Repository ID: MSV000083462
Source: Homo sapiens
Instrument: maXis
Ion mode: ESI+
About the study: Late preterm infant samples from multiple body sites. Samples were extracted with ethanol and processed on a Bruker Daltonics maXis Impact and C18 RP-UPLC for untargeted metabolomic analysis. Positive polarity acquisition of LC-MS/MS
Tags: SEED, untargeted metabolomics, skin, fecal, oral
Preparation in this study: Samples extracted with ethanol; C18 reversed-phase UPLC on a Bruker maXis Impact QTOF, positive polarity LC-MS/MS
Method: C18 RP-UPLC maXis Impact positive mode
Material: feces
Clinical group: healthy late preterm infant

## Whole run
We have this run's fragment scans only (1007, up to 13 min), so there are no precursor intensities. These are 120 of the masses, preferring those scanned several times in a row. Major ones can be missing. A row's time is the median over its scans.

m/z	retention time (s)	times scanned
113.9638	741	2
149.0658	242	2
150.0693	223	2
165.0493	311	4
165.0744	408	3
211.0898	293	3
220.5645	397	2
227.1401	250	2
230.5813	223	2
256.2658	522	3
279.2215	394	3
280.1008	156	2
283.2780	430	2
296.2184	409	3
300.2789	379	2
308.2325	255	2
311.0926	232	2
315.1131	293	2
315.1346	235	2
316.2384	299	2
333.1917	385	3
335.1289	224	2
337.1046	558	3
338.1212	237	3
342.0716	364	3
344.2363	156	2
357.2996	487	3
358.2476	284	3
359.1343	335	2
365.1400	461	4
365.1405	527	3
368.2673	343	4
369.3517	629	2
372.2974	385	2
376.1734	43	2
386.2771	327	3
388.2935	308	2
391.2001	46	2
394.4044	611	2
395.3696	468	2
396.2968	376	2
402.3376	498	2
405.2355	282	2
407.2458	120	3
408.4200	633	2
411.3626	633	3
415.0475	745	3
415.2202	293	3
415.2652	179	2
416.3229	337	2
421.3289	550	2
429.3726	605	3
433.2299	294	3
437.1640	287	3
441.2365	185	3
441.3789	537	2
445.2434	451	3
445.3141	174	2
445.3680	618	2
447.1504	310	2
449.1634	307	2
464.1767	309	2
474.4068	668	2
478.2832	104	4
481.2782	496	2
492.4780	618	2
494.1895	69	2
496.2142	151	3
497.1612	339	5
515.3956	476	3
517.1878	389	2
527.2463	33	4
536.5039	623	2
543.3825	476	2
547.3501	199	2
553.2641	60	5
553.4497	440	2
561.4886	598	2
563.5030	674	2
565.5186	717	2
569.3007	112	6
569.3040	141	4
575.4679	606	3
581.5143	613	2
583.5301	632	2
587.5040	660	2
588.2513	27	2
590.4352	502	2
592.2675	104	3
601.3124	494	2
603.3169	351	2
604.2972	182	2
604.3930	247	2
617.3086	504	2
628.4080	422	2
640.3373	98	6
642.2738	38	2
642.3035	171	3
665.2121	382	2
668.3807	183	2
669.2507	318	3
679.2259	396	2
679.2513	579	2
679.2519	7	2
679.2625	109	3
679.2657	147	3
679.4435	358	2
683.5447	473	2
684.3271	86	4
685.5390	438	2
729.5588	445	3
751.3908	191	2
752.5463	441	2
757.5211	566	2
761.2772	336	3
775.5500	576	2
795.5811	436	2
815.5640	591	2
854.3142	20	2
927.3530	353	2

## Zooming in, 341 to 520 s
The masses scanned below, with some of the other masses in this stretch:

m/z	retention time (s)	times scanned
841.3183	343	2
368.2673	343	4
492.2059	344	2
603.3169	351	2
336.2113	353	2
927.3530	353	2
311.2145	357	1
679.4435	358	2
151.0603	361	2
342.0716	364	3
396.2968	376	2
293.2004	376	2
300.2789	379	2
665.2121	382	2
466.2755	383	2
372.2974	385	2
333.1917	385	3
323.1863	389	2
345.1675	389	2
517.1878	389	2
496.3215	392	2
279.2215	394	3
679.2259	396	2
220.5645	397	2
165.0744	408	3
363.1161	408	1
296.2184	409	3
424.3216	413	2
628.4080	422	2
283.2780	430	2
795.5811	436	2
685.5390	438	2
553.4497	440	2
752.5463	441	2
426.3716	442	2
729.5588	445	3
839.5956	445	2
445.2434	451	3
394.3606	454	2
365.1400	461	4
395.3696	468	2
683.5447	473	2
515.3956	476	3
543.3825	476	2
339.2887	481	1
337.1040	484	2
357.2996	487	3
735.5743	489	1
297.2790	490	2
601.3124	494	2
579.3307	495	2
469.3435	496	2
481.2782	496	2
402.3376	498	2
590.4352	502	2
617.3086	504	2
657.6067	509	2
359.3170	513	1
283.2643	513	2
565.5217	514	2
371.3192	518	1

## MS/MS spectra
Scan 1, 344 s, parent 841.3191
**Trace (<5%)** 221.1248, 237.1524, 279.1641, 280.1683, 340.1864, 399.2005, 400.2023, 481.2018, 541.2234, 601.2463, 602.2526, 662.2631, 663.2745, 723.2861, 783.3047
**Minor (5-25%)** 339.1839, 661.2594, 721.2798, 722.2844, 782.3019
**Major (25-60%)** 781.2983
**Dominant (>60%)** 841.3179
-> Mass differences fit C2H4O2 to 781.2983, C6H12O6 to 661.2594.

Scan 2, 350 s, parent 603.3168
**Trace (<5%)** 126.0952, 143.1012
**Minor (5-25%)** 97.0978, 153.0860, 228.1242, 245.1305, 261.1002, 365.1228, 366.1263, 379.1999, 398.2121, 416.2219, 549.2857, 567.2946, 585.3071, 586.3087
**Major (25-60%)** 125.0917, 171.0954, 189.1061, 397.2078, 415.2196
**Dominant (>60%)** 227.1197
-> Mass differences fit H2O to 585.3071, 2 H2O to 567.2946.

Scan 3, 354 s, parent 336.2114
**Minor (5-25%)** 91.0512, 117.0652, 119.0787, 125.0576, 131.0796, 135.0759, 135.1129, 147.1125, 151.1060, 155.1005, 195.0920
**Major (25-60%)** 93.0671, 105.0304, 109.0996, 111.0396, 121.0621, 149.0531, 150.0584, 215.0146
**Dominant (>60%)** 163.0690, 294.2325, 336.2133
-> By mass alone: 147.1125 C6H15N2O2+, 117.0652 C4H9N2O2+.

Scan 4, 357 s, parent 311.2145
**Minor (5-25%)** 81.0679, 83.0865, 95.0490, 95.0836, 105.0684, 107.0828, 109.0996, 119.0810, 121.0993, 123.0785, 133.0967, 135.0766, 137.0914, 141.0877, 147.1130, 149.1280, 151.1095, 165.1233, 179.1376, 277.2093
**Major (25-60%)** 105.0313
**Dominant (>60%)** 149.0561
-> By mass alone: 83.0865 C6H11+.

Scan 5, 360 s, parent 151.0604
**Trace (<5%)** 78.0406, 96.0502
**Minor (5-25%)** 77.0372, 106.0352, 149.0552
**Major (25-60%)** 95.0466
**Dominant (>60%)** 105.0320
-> Tentative composition C6H7N4O+. This scan alone may not settle the call. Confidence 0.78.
Peak formulas, by exact mass:
- 105.0320 C5H3N3+•

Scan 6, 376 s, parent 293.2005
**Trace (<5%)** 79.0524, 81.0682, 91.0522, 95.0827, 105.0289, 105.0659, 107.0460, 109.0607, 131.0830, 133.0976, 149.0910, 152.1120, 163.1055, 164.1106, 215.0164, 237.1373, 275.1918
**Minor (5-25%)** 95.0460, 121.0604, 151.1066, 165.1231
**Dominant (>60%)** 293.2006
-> Mass differences fit C4H8 to 237.1373.

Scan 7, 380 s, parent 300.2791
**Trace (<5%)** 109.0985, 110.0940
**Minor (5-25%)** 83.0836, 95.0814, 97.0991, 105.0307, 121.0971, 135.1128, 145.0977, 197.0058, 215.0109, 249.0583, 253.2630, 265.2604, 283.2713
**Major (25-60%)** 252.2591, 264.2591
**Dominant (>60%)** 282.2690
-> Mass differences fit H2O to 282.2690, 2 H2O to 264.2591.

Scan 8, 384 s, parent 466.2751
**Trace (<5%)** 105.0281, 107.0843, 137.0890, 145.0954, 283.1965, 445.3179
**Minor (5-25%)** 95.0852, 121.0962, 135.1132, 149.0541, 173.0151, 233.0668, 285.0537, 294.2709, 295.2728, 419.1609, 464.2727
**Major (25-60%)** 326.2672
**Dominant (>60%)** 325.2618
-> By mass alone: 121.0962 C4H13N2O2+, 95.0852 C7H11+.

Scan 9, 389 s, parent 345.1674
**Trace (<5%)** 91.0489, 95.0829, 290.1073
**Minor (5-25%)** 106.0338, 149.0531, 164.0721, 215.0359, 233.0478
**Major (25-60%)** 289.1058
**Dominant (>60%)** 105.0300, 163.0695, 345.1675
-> Mass differences fit C4H8 to 289.1058.

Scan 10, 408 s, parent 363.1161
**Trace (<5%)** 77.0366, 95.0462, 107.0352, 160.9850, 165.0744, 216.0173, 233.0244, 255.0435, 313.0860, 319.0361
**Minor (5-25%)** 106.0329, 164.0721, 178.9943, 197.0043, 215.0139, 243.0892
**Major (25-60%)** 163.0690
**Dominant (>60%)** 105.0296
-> Candidate ion formulas, none certain: C18H17F2N2O4+ 0.16.

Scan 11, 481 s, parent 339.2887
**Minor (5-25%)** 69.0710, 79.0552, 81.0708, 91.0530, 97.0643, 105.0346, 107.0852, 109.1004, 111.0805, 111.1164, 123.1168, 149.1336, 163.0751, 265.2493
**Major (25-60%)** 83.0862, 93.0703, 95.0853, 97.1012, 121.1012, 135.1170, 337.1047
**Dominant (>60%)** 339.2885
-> The ion is C21H39O3+. Confidence 1.00. Likely class: Glycerolipids.
Peak formulas, by exact mass:
- 69.0710 C5H9+
- 79.0552 C6H7+
- 81.0708 C6H9+
- 83.0862 C6H11+
- 93.0703 C7H9+
- 95.0853 C7H11+
- 97.0643 C6H9O+
- 97.1012 C7H13+
- 105.0346 C7H5O+
- 107.0852 C8H11+
- 109.1004 C8H13+
- 111.0805 C7H11O+
- 111.1164 C8H15+
- 121.1012 C9H13+
- 123.1168 C9H15+
- 135.1170 C10H15+
- 149.1336 C11H17+ (C10H22O3 lost)
- 339.2885 precursor

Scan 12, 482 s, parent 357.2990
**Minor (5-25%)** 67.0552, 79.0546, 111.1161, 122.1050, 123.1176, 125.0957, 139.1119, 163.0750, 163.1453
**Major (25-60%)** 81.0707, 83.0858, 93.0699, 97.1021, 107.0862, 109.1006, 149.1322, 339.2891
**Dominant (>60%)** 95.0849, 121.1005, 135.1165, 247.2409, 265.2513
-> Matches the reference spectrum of MG 18:1: C21H40O4, ion [M+H]+.
Peak formulas, by exact mass:
- 81.0707 C6H9+
- 83.0858 C6H11+
- 93.0699 C7H9+
- 95.0849 C7H11+
- 97.1021 C7H13+
- 107.0862 C8H11+
- 109.1006 C8H13+
- 111.1161 C8H15+
- 121.1005 C9H13+
- 123.1176 C9H15+
- 125.0957 C8H13O+
- 135.1165 C10H15+
- 139.1119 C9H15O+
- 149.1322 C11H17+
- 247.2409 C18H31+
- 265.2513 C18H33O+ (C3H8O3 lost)
- 339.2891 C21H39O3+ (H2O lost)

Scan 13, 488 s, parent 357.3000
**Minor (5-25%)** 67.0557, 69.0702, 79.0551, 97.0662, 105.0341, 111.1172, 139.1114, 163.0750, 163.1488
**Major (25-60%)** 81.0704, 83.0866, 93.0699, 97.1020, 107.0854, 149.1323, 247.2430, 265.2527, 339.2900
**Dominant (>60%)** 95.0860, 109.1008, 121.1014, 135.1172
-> Lipid MG 18:1 (C21H40O4, [M+H]+), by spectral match.
Peak formulas, by exact mass:
- 81.0704 C6H9+
- 83.0866 C6H11+
- 93.0699 C7H9+
- 95.0860 C7H11+
- 97.0662 C6H9O+
- 97.1020 C7H13+
- 107.0854 C8H11+
- 109.1008 C8H13+
- 111.1172 C8H15+
- 121.1014 C9H13+
- 135.1172 C10H15+
- 139.1114 C9H15O+
- 149.1323 C11H17+
- 163.1488 C12H19+
- 247.2430 C18H31+
- 265.2527 C18H33O+ (C3H8O3 lost)
- 339.2900 C21H39O3+ (H2O lost)

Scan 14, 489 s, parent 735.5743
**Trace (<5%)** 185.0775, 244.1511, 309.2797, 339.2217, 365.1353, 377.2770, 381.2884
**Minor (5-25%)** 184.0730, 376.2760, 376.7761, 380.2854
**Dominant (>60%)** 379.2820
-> Elutes with scan 12, and the two masses fit one molecule, C21H40O4, as [M+H]+ there and [2M+Na]+ here. That would make the ion C42H80NaO8+.

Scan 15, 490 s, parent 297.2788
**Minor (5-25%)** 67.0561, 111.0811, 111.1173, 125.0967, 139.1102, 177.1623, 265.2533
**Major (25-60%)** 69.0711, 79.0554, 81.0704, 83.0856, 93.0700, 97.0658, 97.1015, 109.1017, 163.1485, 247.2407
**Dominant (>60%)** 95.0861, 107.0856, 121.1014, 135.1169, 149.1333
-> Probably FA 18:1 methyl ester, C19H36O2, as [M+H]+. Confidence 0.88.
Peak formulas, by exact mass:
- 69.0711 C5H9+
- 79.0554 C6H7+
- 81.0704 C6H9+
- 83.0856 C6H11+
- 93.0700 C7H9+
- 95.0861 C7H11+
- 97.0658 C6H9O+
- 97.1015 C7H13+
- 107.0856 C8H11+
- 109.1017 C8H13+ (C11H24O2 lost)
- 111.0811 C7H11O+ (C12H26O lost)
- 111.1173 C8H15+ (C11H22O2 lost)
- 121.1014 C9H13+
- 125.0967 C8H13O+ (C11H24O lost)
- 135.1169 C10H15+
- 149.1333 C11H17+
- 163.1485 C12H19+
- 247.2407 C18H31+
- 265.2533 C18H33O+ (CH4O lost)

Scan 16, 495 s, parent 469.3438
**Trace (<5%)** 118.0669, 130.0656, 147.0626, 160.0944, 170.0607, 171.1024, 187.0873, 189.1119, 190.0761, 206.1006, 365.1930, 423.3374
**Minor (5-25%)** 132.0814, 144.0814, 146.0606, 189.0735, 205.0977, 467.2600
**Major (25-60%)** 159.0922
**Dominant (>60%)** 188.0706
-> Ion C29H45N2O3+, likely [M+H]+ of C29H44N2O3; structure open. Confidence 0.99. Likely class: Carboxylic acids and derivatives.
Peak formulas, by exact mass:
- 132.0814 C9H10N+
- 144.0814 C10H10N+
- 146.0606 C9H8NO+
- 159.0922 C10H11N2+
- 188.0706 C11H10NO2+
- 205.0977 C11H13N2O2+

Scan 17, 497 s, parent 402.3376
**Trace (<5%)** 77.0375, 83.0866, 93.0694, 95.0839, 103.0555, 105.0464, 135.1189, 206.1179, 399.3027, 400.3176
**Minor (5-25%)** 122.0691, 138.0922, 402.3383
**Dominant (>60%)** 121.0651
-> Ion C26H44NO2+, likely [M+H]+ of C26H43NO2; structure open. Confidence 0.92. Likely class: Phenols.
Peak formulas, by exact mass:
- 121.0651 C8H9O+
- 138.0922 C8H12NO+
- 402.3383 precursor

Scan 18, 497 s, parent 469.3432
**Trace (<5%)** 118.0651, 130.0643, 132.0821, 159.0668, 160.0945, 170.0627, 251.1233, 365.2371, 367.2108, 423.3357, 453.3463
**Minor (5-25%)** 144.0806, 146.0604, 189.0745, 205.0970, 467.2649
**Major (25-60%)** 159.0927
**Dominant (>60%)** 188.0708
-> Ion C29H45N2O3+, likely [M+H]+ of C29H44N2O3; structure open. Confidence 0.98.
Peak formulas, by exact mass:
- 130.0643 C9H8N+
- 132.0821 C9H10N+
- 144.0806 C10H10N+
- 146.0604 C9H8NO+
- 159.0927 C10H11N2+
- 188.0708 C11H10NO2+
- 205.0970 C11H13N2O2+

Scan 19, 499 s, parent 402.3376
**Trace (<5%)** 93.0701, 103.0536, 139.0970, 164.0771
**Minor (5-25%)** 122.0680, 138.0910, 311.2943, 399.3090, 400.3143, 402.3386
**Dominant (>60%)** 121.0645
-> Ion C26H44NO2+, likely [M+H]+ of C26H43NO2; structure open. Confidence 0.91.
Peak formulas, by exact mass:
- 121.0645 C8H9O+
- 138.0910 C8H12NO+
- 311.2943 C20H39O2+ (C6H5N lost)
- 402.3386 precursor

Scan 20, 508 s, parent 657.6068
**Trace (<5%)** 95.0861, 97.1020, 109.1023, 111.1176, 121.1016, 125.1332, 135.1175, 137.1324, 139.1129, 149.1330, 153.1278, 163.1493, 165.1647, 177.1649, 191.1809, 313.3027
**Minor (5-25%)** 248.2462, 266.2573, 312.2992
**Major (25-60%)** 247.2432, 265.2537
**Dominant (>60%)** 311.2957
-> The ion is C40H81O6+. Confidence 0.99. Likely class: Fatty Acyls.
Peak formulas, by exact mass:
- 135.1175 C10H15+
- 149.1330 C11H17+
- 247.2432 C18H31+
- 265.2537 C18H33O+
- 311.2957 C20H39O2+

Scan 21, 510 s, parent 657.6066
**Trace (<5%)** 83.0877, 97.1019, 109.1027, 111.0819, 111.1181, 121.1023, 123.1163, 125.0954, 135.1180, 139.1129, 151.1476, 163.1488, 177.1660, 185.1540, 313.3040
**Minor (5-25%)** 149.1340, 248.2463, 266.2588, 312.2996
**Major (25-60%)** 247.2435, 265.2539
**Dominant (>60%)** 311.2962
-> The ion is C40H81O6+. Confidence 0.99. Likely class: Fatty Acyls.
Peak formulas, by exact mass:
- 135.1180 C10H15+
- 247.2435 C18H31+
- 265.2539 C18H33O+
- 311.2962 C20H39O2+

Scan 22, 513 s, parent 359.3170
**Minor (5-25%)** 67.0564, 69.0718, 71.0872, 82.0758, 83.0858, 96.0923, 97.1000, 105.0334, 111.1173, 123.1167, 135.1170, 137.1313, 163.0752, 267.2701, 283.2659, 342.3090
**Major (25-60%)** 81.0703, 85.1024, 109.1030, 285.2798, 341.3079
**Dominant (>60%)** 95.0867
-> [M+H]+ of C21H42O4. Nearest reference: MG 18:0; the fit is partial.
Peak formulas, by exact mass:
- 81.0703 C6H9+
- 83.0858 C6H11+
- 85.1024 C6H13+
- 95.0867 C7H11+
- 111.1173 C8H15+
- 123.1167 C9H15+
- 135.1170 C10H15+
- 267.2701 C18H35O+ (C3H8O3 lost)
- 285.2798 C18H37O2+ (C3H6O2 lost)
- 341.3079 C21H41O3+ (H2O lost)

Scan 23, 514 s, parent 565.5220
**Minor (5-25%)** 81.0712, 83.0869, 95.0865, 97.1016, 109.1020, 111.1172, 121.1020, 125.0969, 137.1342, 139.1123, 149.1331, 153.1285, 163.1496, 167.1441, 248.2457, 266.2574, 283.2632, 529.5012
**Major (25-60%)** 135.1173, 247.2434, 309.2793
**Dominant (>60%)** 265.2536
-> The ion is C36H69O4+. Confidence 1.00.
Peak formulas, by exact mass:
- 81.0712 C6H9+
- 95.0865 C7H11+
- 97.1016 C7H13+
- 109.1020 C8H13+
- 111.1172 C8H15+
- 121.1020 C9H13+
- 125.0969 C8H13O+
- 135.1173 C10H15+
- 139.1123 C9H15O+
- 149.1331 C11H17+
- 153.1285 C10H17O+
- 163.1496 C12H19+
- 167.1441 C11H19O+
- 247.2434 C18H31+
- 265.2536 C18H33O+
- 283.2632 C18H35O2+
- 309.2793 C20H37O2+
- 529.5012 C36H65O2+ (2 H2O lost)

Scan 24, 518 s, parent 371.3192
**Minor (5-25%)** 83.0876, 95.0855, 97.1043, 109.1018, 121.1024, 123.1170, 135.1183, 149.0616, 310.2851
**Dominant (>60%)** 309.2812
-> Tentatively 2-(2-hydroxyethoxy)ethyl (Z)-octadec-9-enoate, CCCCCCCCC=CCCCCCCCC(=O)OCCOCCO or a related isomer (C22H42O4, [M+H]+). Confidence 0.55. Likely class: Fatty Acyls.
Peak formulas, by exact mass:
- 95.0855 C7H11+
- 109.1018 C8H13+
- 121.1024 C9H13+
- 123.1170 C9H15+
- 309.2812 C20H37O2+ (C2H6O2 lost)

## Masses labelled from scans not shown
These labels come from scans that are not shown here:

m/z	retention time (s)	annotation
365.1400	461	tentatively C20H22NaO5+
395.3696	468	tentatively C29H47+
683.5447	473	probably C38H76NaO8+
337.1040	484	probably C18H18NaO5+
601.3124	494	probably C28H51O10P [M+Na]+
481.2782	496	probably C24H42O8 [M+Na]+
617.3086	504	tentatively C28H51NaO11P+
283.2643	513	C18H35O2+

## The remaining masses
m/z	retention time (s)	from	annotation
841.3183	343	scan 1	unlabelled
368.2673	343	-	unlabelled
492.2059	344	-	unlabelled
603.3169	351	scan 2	unlabelled
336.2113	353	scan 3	unlabelled
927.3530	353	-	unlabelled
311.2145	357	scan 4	unlabelled
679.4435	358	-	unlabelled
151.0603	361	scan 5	tentatively C6H7N4O+
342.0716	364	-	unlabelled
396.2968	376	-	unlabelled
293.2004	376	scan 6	unlabelled
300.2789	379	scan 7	unlabelled
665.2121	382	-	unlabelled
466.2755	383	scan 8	unlabelled
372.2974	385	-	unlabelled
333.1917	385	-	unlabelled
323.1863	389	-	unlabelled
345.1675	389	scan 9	unlabelled
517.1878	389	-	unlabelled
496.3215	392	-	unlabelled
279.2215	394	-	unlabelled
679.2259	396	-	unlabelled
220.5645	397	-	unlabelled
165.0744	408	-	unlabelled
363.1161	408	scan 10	unlabelled
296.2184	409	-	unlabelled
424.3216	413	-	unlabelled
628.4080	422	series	probably an ethoxylated polymer, one of a series with steps of C2H4O
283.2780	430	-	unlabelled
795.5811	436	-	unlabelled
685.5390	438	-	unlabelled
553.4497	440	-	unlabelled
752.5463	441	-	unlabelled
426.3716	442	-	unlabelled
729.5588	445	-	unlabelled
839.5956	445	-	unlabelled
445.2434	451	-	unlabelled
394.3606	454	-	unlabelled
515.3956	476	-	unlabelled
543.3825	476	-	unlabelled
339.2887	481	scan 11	C21H39O3+
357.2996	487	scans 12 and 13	putatively MG 18:1, C21H40O4 [M+H]+
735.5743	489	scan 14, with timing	probably [2M+Na]+ of the molecule that gives 357.2996 (putatively MG 18:1)
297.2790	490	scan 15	likely FA 18:1 methyl ester, C19H36O2 [M+H]+
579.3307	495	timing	probably [M+H]+ of the molecule that gives 601.3124 (C28H51O10P)
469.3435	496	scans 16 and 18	probably C29H44N2O3 [M+H]+
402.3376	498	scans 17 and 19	probably C26H43NO2 [M+H]+
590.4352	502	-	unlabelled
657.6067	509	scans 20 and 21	C40H81O6+
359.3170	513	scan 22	tentatively MG 18:0 or an isomer, C21H42O4 [M+H]+
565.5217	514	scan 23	C36H69O4+
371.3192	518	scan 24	tentatively 2-(2-hydroxyethoxy)ethyl (Z)-octadec-9-enoate or an isomer, C22H42O4 [M+H]+, usually a lab contaminant

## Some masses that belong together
- At 487 s, 2 masses probably come from one molecule, putatively MG 18:1 (C21H40O4): 357.2996 [M+H]+ and 735.5743 [2M+Na]+.
- At 494 s, 2 masses probably come from one molecule, C28H51O10P: 601.3124 [M+Na]+ and 579.3307 [M+H]+.